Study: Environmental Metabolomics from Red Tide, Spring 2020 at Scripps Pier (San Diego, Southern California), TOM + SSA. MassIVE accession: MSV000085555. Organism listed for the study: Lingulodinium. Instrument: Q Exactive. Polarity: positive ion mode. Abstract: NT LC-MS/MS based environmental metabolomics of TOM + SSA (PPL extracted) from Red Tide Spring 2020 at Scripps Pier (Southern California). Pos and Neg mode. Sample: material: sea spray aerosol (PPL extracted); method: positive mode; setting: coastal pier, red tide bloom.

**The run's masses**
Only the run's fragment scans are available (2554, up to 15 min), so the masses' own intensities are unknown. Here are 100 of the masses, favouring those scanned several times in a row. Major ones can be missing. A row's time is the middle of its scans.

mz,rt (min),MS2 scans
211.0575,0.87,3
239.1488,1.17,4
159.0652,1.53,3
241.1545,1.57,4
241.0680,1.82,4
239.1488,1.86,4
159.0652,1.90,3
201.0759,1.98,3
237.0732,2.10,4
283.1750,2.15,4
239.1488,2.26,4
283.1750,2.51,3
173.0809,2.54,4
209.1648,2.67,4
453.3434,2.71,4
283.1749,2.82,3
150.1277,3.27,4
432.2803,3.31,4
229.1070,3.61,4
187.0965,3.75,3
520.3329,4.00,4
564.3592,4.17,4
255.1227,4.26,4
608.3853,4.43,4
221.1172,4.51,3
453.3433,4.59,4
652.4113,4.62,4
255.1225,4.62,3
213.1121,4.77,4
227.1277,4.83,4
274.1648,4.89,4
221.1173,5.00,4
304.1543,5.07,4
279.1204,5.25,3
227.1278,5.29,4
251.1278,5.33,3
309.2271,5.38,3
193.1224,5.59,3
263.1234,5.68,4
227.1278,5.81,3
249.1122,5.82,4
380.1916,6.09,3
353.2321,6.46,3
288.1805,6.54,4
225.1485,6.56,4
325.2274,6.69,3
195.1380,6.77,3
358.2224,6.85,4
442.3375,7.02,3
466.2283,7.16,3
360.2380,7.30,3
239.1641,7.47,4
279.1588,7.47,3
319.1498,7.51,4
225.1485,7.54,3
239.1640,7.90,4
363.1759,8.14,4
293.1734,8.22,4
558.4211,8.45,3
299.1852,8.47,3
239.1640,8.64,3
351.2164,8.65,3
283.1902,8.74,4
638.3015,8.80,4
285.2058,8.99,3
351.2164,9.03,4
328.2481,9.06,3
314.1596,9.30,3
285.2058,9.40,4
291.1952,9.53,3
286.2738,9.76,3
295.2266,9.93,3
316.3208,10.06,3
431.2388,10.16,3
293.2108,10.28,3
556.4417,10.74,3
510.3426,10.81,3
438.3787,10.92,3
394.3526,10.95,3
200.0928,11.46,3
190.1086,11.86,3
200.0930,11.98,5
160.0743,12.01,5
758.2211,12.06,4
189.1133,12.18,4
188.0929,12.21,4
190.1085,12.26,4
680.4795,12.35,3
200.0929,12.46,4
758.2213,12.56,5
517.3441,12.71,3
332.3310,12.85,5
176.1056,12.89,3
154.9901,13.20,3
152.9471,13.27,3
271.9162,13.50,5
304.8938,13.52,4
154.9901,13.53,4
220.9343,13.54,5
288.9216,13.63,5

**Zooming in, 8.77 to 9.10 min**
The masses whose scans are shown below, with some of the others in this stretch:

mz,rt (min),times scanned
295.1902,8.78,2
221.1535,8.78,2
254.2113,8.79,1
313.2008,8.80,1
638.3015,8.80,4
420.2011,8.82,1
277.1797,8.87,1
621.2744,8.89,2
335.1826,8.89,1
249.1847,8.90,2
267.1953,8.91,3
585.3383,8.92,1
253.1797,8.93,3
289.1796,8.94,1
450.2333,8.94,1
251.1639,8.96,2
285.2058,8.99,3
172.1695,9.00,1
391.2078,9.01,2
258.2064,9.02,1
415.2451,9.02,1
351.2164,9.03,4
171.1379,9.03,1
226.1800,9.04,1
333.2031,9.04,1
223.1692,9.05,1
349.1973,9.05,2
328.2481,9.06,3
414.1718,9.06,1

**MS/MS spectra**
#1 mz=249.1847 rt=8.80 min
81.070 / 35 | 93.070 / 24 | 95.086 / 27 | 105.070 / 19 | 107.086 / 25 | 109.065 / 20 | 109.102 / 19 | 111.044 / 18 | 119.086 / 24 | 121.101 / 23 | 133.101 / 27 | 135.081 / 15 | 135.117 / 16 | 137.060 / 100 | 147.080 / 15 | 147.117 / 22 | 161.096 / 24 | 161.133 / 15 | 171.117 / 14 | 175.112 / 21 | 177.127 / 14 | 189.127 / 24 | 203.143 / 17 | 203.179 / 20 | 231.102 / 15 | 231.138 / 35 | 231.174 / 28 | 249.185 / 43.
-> Composition C16H25O2+; not identified further. (p = 0.99).
Annotated peaks:
249.185: precursor
231.174: C16H23O+
203.179: C15H23+
203.143: C14H19O+
189.127: C13H17O+
177.127: C12H17O+
175.112: C12H15O+
171.117: C13H15+
161.133: C12H17+
161.096: C11H13O+
147.117: C11H15+
147.080: C10H11O+
137.060: C8H9O2+
135.117: C10H15+
119.086: C9H11+
111.044: C6H7O2+
109.102: C8H13+
109.065: C7H9O+
107.086: C8H11+
105.070: C8H9+
95.086: C7H11+
93.070: C7H9+
81.070: C6H9+

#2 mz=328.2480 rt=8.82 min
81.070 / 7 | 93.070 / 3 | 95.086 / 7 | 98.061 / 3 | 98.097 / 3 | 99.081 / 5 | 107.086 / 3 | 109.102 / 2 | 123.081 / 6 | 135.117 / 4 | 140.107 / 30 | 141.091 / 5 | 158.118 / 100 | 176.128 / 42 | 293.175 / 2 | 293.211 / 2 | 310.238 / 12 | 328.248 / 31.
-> Level 3: C18H33NO4 | [M+H]+ | CC(C)CC1NC(=O)CCCCCCCC(C)OC(=O)CC1O or isomer.
Annotated peaks:
328.248: precursor
310.238: C18H32NO3+
176.128: C8H18NO3+
158.118: C8H16NO2+
140.107: C8H14NO+
135.117: C10H15+
107.086: C8H11+

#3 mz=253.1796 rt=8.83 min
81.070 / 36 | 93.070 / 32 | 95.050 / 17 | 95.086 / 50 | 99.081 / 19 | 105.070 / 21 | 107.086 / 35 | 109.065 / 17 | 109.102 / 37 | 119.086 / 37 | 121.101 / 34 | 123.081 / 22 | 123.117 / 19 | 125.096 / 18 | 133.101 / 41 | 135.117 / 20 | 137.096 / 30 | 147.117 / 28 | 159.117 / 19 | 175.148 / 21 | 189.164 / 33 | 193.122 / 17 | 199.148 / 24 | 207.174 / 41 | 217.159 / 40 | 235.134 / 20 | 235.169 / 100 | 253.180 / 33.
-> Likely formula C15H24O3 ([M+H]+, ion C15H25O3+). (p = 0.95).
Annotated peaks:
253.180: precursor
235.169: C15H23O2+
217.159: C15H21O+
207.174: C14H23O+
199.148: C15H19+
193.122: C12H17O2+
189.164: C14H21+
175.148: C13H19+
159.117: C12H15+
147.117: C11H15+
137.096: C9H13O+
135.117: C10H15+
125.096: C8H13O+
123.117: C9H15+
119.086: C9H11+
109.102: C8H13+
109.065: C7H9O+
107.086: C8H11+
105.070: C8H9+
99.081: C6H11O+
95.086: C7H11+
95.050: C6H7O+
93.070: C7H9+
81.070: C6H9+

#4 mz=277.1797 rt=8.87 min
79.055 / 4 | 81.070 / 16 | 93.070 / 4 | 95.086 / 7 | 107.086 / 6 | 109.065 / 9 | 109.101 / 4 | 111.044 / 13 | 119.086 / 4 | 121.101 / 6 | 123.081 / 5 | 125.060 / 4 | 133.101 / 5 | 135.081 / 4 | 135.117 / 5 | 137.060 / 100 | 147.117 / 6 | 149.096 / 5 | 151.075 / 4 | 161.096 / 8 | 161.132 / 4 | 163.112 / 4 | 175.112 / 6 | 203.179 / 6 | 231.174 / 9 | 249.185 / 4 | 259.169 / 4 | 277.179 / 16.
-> Composition C17H25O3+; not identified further. (p = 1.00).
Annotated peaks:
277.179: precursor
259.169: C17H23O2+
249.185: C16H25O2+
231.174: C16H23O+
203.179: C15H23+
175.112: C12H15O+
161.096: C11H13O+
147.117: C11H15+
137.060: C8H9O2+
135.117: C10H15+
119.086: C9H11+
111.044: C6H7O2+
109.065: C7H9O+
107.086: C8H11+
95.086: C7H11+
93.070: C7H9+
81.070: C6H9+
79.055: C6H7+

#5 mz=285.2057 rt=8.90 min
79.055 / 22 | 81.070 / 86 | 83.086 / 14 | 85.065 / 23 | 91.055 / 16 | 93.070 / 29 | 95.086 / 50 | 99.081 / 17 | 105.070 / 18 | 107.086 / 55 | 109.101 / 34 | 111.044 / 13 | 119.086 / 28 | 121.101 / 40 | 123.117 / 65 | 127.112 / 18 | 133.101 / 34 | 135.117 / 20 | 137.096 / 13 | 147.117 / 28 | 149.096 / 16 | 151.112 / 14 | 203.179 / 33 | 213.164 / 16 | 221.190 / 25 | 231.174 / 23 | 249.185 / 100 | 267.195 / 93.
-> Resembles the [M+H-H2O]+ spectrum of FA 18:2;O3 (m/z 311.2217); the precursor differs by -C2H2. That gives C16H29O4+. The link is tentative.
Annotated peaks:
267.195: C16H27O3+
249.185: C16H25O2+
231.174: C16H23O+
213.164: C16H21+
203.179: C15H23+
151.112: C10H15O+
147.117: C11H15+
137.096: C9H13O+
135.117: C10H15+
123.117: C9H15+
119.086: C9H11+
109.101: C8H13+
107.086: C8H11+
105.070: C8H9+
99.081: C6H11O+
95.086: C7H11+
93.070: C7H9+
91.055: C7H7+
85.065: C5H9O+
83.086: C6H11+
81.070: C6H9+
79.055: C6H7+

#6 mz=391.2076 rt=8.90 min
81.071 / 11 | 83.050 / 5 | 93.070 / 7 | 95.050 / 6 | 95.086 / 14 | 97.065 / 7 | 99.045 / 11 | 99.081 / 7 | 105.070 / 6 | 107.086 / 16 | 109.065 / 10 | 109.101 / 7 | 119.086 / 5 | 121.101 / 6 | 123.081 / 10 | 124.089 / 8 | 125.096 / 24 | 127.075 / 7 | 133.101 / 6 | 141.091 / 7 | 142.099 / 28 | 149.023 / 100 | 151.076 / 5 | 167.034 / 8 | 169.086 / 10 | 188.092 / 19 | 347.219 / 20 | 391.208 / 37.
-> Precursor loses CO2 to 347.219. By mass alone: 141.091 C8H13O2+, 127.075 C7H11O2+, 125.096 C8H13O+, 119.086 C9H11+, 109.101 C8H13+, 109.065 C7H9O+, 107.086 C8H11+, 105.070 C8H9+, 99.081 C6H11O+, 99.045 C5H7O2+, 97.065 C6H9O+, 95.086 C7H11+, 95.050 C6H7O+, 93.070 C7H9+, 83.050 C5H7O+, 81.071 C6H9+.

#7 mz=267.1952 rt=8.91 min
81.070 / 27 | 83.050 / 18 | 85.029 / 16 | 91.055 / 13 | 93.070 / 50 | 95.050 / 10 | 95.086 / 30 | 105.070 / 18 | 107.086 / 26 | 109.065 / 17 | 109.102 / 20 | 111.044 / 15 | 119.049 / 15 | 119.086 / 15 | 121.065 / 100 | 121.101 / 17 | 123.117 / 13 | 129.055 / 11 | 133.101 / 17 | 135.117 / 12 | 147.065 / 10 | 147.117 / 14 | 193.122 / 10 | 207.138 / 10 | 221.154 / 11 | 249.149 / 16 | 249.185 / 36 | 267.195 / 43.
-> Composition C16H27O3+; not identified further. (p = 0.99).
Annotated peaks:
267.195: precursor
249.185: C16H25O2+
221.154: C14H21O2+
207.138: C13H19O2+
193.122: C12H17O2+
147.117: C11H15+
135.117: C10H15+
129.055: C6H9O3+
123.117: C9H15+
121.065: C8H9O+
119.086: C9H11+
119.049: C8H7O+
111.044: C6H7O2+
109.102: C8H13+
109.065: C7H9O+
107.086: C8H11+
105.070: C8H9+
95.086: C7H11+
95.050: C6H7O+
93.070: C7H9+
91.055: C7H7+
85.029: C4H5O2+
83.050: C5H7O+
81.070: C6H9+

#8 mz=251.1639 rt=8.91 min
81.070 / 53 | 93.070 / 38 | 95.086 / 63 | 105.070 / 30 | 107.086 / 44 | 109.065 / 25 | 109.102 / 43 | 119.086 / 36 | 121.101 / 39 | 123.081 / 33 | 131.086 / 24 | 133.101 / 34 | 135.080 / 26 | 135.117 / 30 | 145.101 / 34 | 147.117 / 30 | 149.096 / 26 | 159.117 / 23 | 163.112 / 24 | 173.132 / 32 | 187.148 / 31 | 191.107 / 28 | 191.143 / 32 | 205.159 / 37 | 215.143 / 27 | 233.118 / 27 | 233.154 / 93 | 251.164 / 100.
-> Composition C15H23O3+; not identified further. (p = 1.00).
Annotated peaks:
251.164: precursor
233.154: C15H21O2+
215.143: C15H19O+
205.159: C14H21O+
191.143: C13H19O+
191.107: C12H15O2+
187.148: C14H19+
173.132: C13H17+
163.112: C11H15O+
159.117: C12H15+
147.117: C11H15+
145.101: C11H13+
135.117: C10H15+
131.086: C10H11+
119.086: C9H11+
109.102: C8H13+
109.065: C7H9O+
107.086: C8H11+
105.070: C8H9+
95.086: C7H11+
93.070: C7H9+
81.070: C6H9+

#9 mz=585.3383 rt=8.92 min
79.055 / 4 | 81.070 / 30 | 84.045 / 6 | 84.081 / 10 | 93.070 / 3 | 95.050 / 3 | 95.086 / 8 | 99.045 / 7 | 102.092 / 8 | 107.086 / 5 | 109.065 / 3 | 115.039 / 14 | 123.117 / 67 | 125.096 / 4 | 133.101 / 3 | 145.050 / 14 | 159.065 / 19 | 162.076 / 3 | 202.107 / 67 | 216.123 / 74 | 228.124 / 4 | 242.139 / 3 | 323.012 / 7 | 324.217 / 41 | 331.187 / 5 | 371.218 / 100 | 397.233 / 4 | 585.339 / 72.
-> Ion formula probably C29H49N2O10+. (p = 0.58).
Annotated peaks:
585.339: precursor
397.233: C20H33N2O6+
371.218: C18H31N2O6+
331.187: C15H27N2O6+
324.217: C18H30NO4+
216.123: C10H18NO4+
202.107: C9H16NO4+
159.065: C7H11O4+
145.050: C6H9O4+
125.096: C8H13O+
123.117: C9H15+
115.039: C5H7O3+
107.086: C8H11+
102.092: C5H12NO+
99.045: C5H7O2+
95.086: C7H11+
84.081: C5H10N+
84.045: C4H6NO+
81.070: C6H9+
79.055: C6H7+

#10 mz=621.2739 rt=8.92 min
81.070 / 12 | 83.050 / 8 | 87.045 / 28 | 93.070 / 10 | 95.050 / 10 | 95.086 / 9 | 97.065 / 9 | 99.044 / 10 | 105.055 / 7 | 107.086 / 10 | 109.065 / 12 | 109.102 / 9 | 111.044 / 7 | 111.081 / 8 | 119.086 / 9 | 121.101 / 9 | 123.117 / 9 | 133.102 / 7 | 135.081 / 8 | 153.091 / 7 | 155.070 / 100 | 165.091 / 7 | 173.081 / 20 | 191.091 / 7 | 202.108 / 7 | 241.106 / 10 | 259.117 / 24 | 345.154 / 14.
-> Candidate ion formulas, none certain: C28H45O15+, score 0.61; C26H46NaO15+, score 0.08. Top candidate: [M+H]+ of C28H44O15. Assuming C28H45O15+: peaks explained: 345.154 C16H25O8+, 259.117 C12H19O6+, 191.091 C8H15O5+, 173.081 C8H13O4+, 165.091 C10H13O2+, 155.070 C8H11O3+, 153.091 C9H13O2+, 123.117 C9H15+, 119.086 C9H11+, 111.081 C7H11O+, 111.044 C6H7O2+, 109.102 C8H13+, 109.065 C7H9O+, 107.086 C8H11+, 105.055 C4H9O3+, 99.044 C5H7O2+, 97.065 C6H9O+, 95.086 C7H11+, 95.050 C6H7O+, 93.070 C7H9+, 87.045 C4H7O2+, 83.050 C5H7O+, 81.070 C6H9+.

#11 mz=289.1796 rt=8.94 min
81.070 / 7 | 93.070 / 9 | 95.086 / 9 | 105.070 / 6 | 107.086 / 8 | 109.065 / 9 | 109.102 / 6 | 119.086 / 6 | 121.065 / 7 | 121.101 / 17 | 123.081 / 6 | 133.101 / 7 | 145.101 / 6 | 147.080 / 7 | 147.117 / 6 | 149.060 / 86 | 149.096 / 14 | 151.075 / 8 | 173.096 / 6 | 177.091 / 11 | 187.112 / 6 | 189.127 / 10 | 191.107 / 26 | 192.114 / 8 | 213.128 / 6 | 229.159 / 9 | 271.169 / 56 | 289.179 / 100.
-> Composition C18H25O3+; not identified further. (p = 1.00).
Annotated peaks:
289.179: precursor
271.169: C18H23O2+
229.159: C16H21O+
213.128: C15H17O+
191.107: C12H15O2+
189.127: C13H17O+
187.112: C13H15O+
177.091: C11H13O2+
173.096: C12H13O+
151.075: C9H11O2+
149.060: C9H9O2+
147.117: C11H15+
147.080: C10H11O+
145.101: C11H13+
121.065: C8H9O+
119.086: C9H11+
109.102: C8H13+
109.065: C7H9O+
107.086: C8H11+
105.070: C8H9+
95.086: C7H11+
93.070: C7H9+
81.070: C6H9+

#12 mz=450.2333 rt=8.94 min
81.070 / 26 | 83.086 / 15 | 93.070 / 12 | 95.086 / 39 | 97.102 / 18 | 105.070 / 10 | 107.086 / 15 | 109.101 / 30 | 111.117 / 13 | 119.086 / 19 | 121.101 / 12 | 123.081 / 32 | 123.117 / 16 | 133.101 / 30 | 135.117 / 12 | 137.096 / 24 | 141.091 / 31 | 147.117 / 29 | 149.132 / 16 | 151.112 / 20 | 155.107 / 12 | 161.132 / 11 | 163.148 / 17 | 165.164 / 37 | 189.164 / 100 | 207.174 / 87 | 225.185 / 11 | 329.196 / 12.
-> Ion formula probably C20H36NO10+. (p = 0.65).
Annotated peaks:
329.196: C17H29O6+
225.185: C14H25O2+
207.174: C14H23O+
189.164: C14H21+
165.164: C12H21+
163.148: C12H19+
161.132: C12H17+
155.107: C9H15O2+
151.112: C10H15O+
149.132: C11H17+
147.117: C11H15+
141.091: C8H13O2+
137.096: C9H13O+
135.117: C10H15+
123.117: C9H15+
119.086: C9H11+
111.117: C8H15+
109.101: C8H13+
107.086: C8H11+
105.070: C8H9+
97.102: C7H13+
95.086: C7H11+
93.070: C7H9+
83.086: C6H11+
81.070: C6H9+

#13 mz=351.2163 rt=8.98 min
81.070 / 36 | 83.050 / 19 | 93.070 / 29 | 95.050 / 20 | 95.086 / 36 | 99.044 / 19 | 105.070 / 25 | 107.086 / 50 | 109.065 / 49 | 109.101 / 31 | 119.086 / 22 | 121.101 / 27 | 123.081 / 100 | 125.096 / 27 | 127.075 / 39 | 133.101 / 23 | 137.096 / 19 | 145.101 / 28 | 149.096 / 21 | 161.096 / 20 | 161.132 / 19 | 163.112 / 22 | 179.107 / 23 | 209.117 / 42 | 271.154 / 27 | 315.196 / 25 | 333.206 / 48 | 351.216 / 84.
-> Composition C20H31O5+; not identified further. (p = 1.00).
Annotated peaks:
351.216: precursor
333.206: C20H29O4+
315.196: C20H27O3+
271.154: C14H23O5+
209.117: C12H17O3+
179.107: C11H15O2+
163.112: C11H15O+
161.132: C12H17+
161.096: C11H13O+
145.101: C11H13+
137.096: C9H13O+
127.075: C7H11O2+
125.096: C8H13O+
119.086: C9H11+
109.101: C8H13+
109.065: C7H9O+
107.086: C8H11+
105.070: C8H9+
99.044: C5H7O2+
95.086: C7H11+
95.050: C6H7O+
93.070: C7H9+
83.050: C5H7O+
81.070: C6H9+

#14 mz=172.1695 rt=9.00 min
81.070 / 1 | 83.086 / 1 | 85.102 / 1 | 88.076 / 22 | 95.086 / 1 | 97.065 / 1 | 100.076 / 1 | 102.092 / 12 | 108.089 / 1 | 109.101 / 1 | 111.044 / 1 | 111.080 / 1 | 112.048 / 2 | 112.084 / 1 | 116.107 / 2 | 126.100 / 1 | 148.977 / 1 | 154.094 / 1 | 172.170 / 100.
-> Likely formula C10H21NO ([M+H]+, ion C10H22NO+). (p = 0.99).
Annotated peaks:
172.170: precursor
116.107: C6H14NO+
109.101: C8H13+
102.092: C5H12NO+
95.086: C7H11+
88.076: C4H10NO+
81.070: C6H9+
Possible structures for C10H21NO [M+H]+ (probability):
0.20 Decanamide, CCCCCCCCCC(N)=O
0.80 other

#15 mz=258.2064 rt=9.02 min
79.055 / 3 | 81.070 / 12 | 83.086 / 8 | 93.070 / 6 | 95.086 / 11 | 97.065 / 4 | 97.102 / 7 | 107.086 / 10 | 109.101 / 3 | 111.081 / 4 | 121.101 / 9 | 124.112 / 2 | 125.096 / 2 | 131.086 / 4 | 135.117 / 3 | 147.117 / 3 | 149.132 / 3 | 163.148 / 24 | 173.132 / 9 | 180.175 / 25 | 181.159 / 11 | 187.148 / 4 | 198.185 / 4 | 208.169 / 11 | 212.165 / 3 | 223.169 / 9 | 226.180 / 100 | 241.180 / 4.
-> Composition C14H28NO3+; not identified further. (p = 1.00). Likely class: Fatty Acyls.
Annotated peaks:
241.180: C14H25O3+
226.180: C13H24NO2+
223.169: C14H23O2+
208.169: C13H22NO+
198.185: C12H24NO+
181.159: C12H21O+
180.175: C12H22N+
173.132: C13H17+
163.148: C12H19+
107.086: C8H11+
97.102: C7H13+
97.065: C6H9O+
95.086: C7H11+
93.070: C7H9+
83.086: C6H11+
81.070: C6H9+

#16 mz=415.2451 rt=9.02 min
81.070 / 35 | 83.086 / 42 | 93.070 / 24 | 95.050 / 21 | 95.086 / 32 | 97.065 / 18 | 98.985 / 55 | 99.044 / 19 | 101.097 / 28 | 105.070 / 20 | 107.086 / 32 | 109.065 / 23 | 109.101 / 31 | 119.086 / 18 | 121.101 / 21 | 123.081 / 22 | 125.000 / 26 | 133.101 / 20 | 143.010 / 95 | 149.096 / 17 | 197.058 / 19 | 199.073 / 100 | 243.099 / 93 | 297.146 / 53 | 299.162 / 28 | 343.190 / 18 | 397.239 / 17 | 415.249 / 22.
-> [M+H]+ of C18H39O8P; best candidate, uncertain: bis(2-butoxyethyl) 2-(3-hydroxybutoxy)ethyl phosphate, CCCCOCCOP(=O)(OCCOCCCC)OCCOCCC(C)O. (p = 0.55). Likely class: Organic phosphoric acids and derivatives.
Annotated peaks:
415.249: precursor
343.190: C14H32O7P+
299.162: C12H28O6P+
297.146: C12H26O6P+
243.099: C8H20O6P+
199.073: C6H16O5P+
197.058: C6H14O5P+
143.010: C2H8O5P+
125.000: C2H6O4P+
119.086: C9H11+
109.101: C8H13+
109.065: C7H9O+
107.086: C8H11+
105.070: C8H9+
101.097: C6H13O+
99.044: C5H7O2+
98.985: H4O4P+
97.065: C6H9O+
95.086: C7H11+
95.050: C6H7O+
93.070: C7H9+
83.086: C6H11+
81.070: C6H9+
Possible structures for C18H39O8P [M+H]+ (probability):
0.55 bis(2-butoxyethyl) 2-(3-hydroxybutoxy)ethyl phosphate, CCCCOCCOP(=O)(OCCOCCCC)OCCOCCC(C)O
0.10 bis(2-butoxyethyl) 2-(4-hydroxybutoxy)ethyl phosphate, CCCCOCCOP(=O)(OCCOCCCC)OCCOCCCCO
0.05 bis(2-butoxyethyl) 2-(1-hydroxybutoxy)ethyl phosphate, CCCCOCCOP(=O)(OCCOCCCC)OCCOC(O)CCC
0.04 bis(2-butoxyethyl) 2-(2-hydroxybutoxy)ethyl phosphate, CCCCOCCOP(=O)(OCCOCCCC)OCCOCC(O)CC (in silico)
0.26 other

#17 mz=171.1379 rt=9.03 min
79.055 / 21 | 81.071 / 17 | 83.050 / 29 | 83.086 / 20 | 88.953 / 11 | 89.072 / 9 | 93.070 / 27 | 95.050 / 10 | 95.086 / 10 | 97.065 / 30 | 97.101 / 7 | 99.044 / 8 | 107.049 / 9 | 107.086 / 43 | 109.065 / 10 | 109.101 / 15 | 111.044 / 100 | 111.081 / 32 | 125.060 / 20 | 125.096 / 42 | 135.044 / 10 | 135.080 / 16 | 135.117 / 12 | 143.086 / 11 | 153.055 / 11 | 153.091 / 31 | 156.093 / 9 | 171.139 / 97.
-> Likely formula C10H18O2 ([M+H]+, ion C10H19O2+). (p = 0.95).
Annotated peaks:
171.139: precursor
135.117: C10H15+
125.096: C8H13O+
111.081: C7H11O+
109.101: C8H13+
109.065: C7H9O+
107.086: C8H11+
99.044: C5H7O2+
97.101: C7H13+
97.065: C6H9O+
95.086: C7H11+
93.070: C7H9+
83.086: C6H11+
83.050: C5H7O+
81.071: C6H9+
79.055: C6H7+

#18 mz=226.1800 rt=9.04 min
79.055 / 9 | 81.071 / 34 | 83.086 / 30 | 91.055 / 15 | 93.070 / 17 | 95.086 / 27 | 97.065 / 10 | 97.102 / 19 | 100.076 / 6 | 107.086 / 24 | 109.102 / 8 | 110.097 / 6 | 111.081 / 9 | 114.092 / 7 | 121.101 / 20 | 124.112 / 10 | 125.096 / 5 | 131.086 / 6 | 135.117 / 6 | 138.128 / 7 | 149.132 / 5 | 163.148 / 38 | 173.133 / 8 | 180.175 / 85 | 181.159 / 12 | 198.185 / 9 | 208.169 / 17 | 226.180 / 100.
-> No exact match. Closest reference: Brassylic acid, O=C(O)CCCCCCCCCCCC(=O)O ([M+H-H2O]+ 227.1642), shifted by -0.9840 (+HN -O). That gives C13H24NO2+. Probably O replaced by NH (such as acid to amide); the site is not known. The link is tentative.
Annotated peaks:
226.180: precursor
181.159: C12H21O+
180.175: C12H22N+
173.133: C13H17+
163.148: C12H19+
149.132: C11H17+
138.128: C9H16N+
135.117: C10H15+
131.086: C10H11+
125.096: C8H13O+
124.112: C8H14N+
114.092: C6H12NO+
111.081: C7H11O+
110.097: C7H12N+
109.102: C8H13+
107.086: C8H11+
100.076: C5H10NO+
97.102: C7H13+
97.065: C6H9O+
95.086: C7H11+
93.070: C7H9+
91.055: C7H7+
83.086: C6H11+
81.071: C6H9+
79.055: C6H7+

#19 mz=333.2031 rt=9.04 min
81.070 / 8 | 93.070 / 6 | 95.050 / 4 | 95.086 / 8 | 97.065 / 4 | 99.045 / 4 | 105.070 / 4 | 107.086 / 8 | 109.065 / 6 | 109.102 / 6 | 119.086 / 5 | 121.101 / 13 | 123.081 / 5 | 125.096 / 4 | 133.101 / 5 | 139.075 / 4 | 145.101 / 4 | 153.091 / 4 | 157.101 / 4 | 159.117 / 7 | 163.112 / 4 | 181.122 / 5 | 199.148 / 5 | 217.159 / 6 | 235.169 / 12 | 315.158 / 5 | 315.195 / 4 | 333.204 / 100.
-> Composition C18H30NaO4+; not identified further. This ion alone may not settle the call. (p = 0.98).
Annotated peaks:
333.204: precursor
235.169: C15H23O2+
217.159: C15H21O+
199.148: C15H19+
181.122: C11H17O2+
163.112: C11H15O+
159.117: C12H15+
157.101: C12H13+
153.091: C9H13O2+
145.101: C11H13+
139.075: C8H11O2+
125.096: C8H13O+
119.086: C9H11+
109.102: C8H13+
109.065: C7H9O+
107.086: C8H11+
105.070: C8H9+
99.045: C5H7O2+
97.065: C6H9O+
95.086: C7H11+
95.050: C6H7O+
93.070: C7H9+
81.070: C6H9+

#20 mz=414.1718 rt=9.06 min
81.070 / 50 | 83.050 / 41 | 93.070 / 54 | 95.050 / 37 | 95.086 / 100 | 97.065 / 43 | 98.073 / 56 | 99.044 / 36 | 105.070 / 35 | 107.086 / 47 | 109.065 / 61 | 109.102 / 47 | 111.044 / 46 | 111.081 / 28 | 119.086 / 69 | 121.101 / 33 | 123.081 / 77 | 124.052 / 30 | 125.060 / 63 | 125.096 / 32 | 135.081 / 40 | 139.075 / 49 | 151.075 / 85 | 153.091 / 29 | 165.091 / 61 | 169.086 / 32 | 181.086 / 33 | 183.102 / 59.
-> By mass alone: 125.096 C8H13O+, 125.060 C7H9O2+, 119.086 C9H11+, 111.081 C7H11O+, 111.044 C6H7O2+, 109.102 C8H13+, 109.065 C7H9O+, 107.086 C8H11+, 105.070 C8H9+, 99.044 C5H7O2+, 97.065 C6H9O+, 95.086 C7H11+, 95.050 C6H7O+, 93.070 C7H9+, 83.050 C5H7O+, 81.070 C6H9+. Candidate ion formulas, none certain: C23H25FNO5+, score 0.22.

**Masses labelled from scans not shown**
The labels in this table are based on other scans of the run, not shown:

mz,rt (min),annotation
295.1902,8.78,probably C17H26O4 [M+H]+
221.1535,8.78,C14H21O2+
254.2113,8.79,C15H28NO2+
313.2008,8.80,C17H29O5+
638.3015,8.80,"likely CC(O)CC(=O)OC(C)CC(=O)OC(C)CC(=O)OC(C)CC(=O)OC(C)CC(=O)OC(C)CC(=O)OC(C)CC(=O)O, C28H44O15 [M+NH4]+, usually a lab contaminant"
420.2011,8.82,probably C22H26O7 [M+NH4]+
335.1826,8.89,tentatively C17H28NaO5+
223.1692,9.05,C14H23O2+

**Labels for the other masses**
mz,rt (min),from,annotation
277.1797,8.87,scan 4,C17H25O3+
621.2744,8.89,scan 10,unassigned
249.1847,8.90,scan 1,C16H25O2+
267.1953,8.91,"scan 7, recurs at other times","C16H27O3+ (perhaps background, or a peak's tail)"
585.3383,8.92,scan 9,tentatively C29H49N2O10+
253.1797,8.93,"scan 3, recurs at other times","probably C15H24O3 [M+H]+ (perhaps background, or a peak's tail)"
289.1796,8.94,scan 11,C18H25O3+
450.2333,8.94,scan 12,tentatively C20H36NO10+
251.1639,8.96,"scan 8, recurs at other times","C15H23O3+ (perhaps background, or a peak's tail)"
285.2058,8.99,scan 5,C16H29O4+
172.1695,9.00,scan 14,probably C10H21NO [M+H]+
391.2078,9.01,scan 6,unassigned
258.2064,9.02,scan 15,C14H28NO3+
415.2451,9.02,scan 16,"tentatively bis(2-butoxyethyl) 2-(3-hydroxybutoxy)ethyl phosphate, C18H39O8P [M+H]+, usually a lab contaminant"
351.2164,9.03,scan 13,C20H31O5+
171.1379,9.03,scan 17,probably C10H18O2 [M+H]+
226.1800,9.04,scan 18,C13H24NO2+
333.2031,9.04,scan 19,probably C18H30NaO4+
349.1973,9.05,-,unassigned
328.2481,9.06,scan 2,"tentatively CC(C)CC1NC(=O)CCCCCCCC(C)OC(=O)CC1O or an isomer, C18H33NO4 [M+H]+"
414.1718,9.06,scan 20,unassigned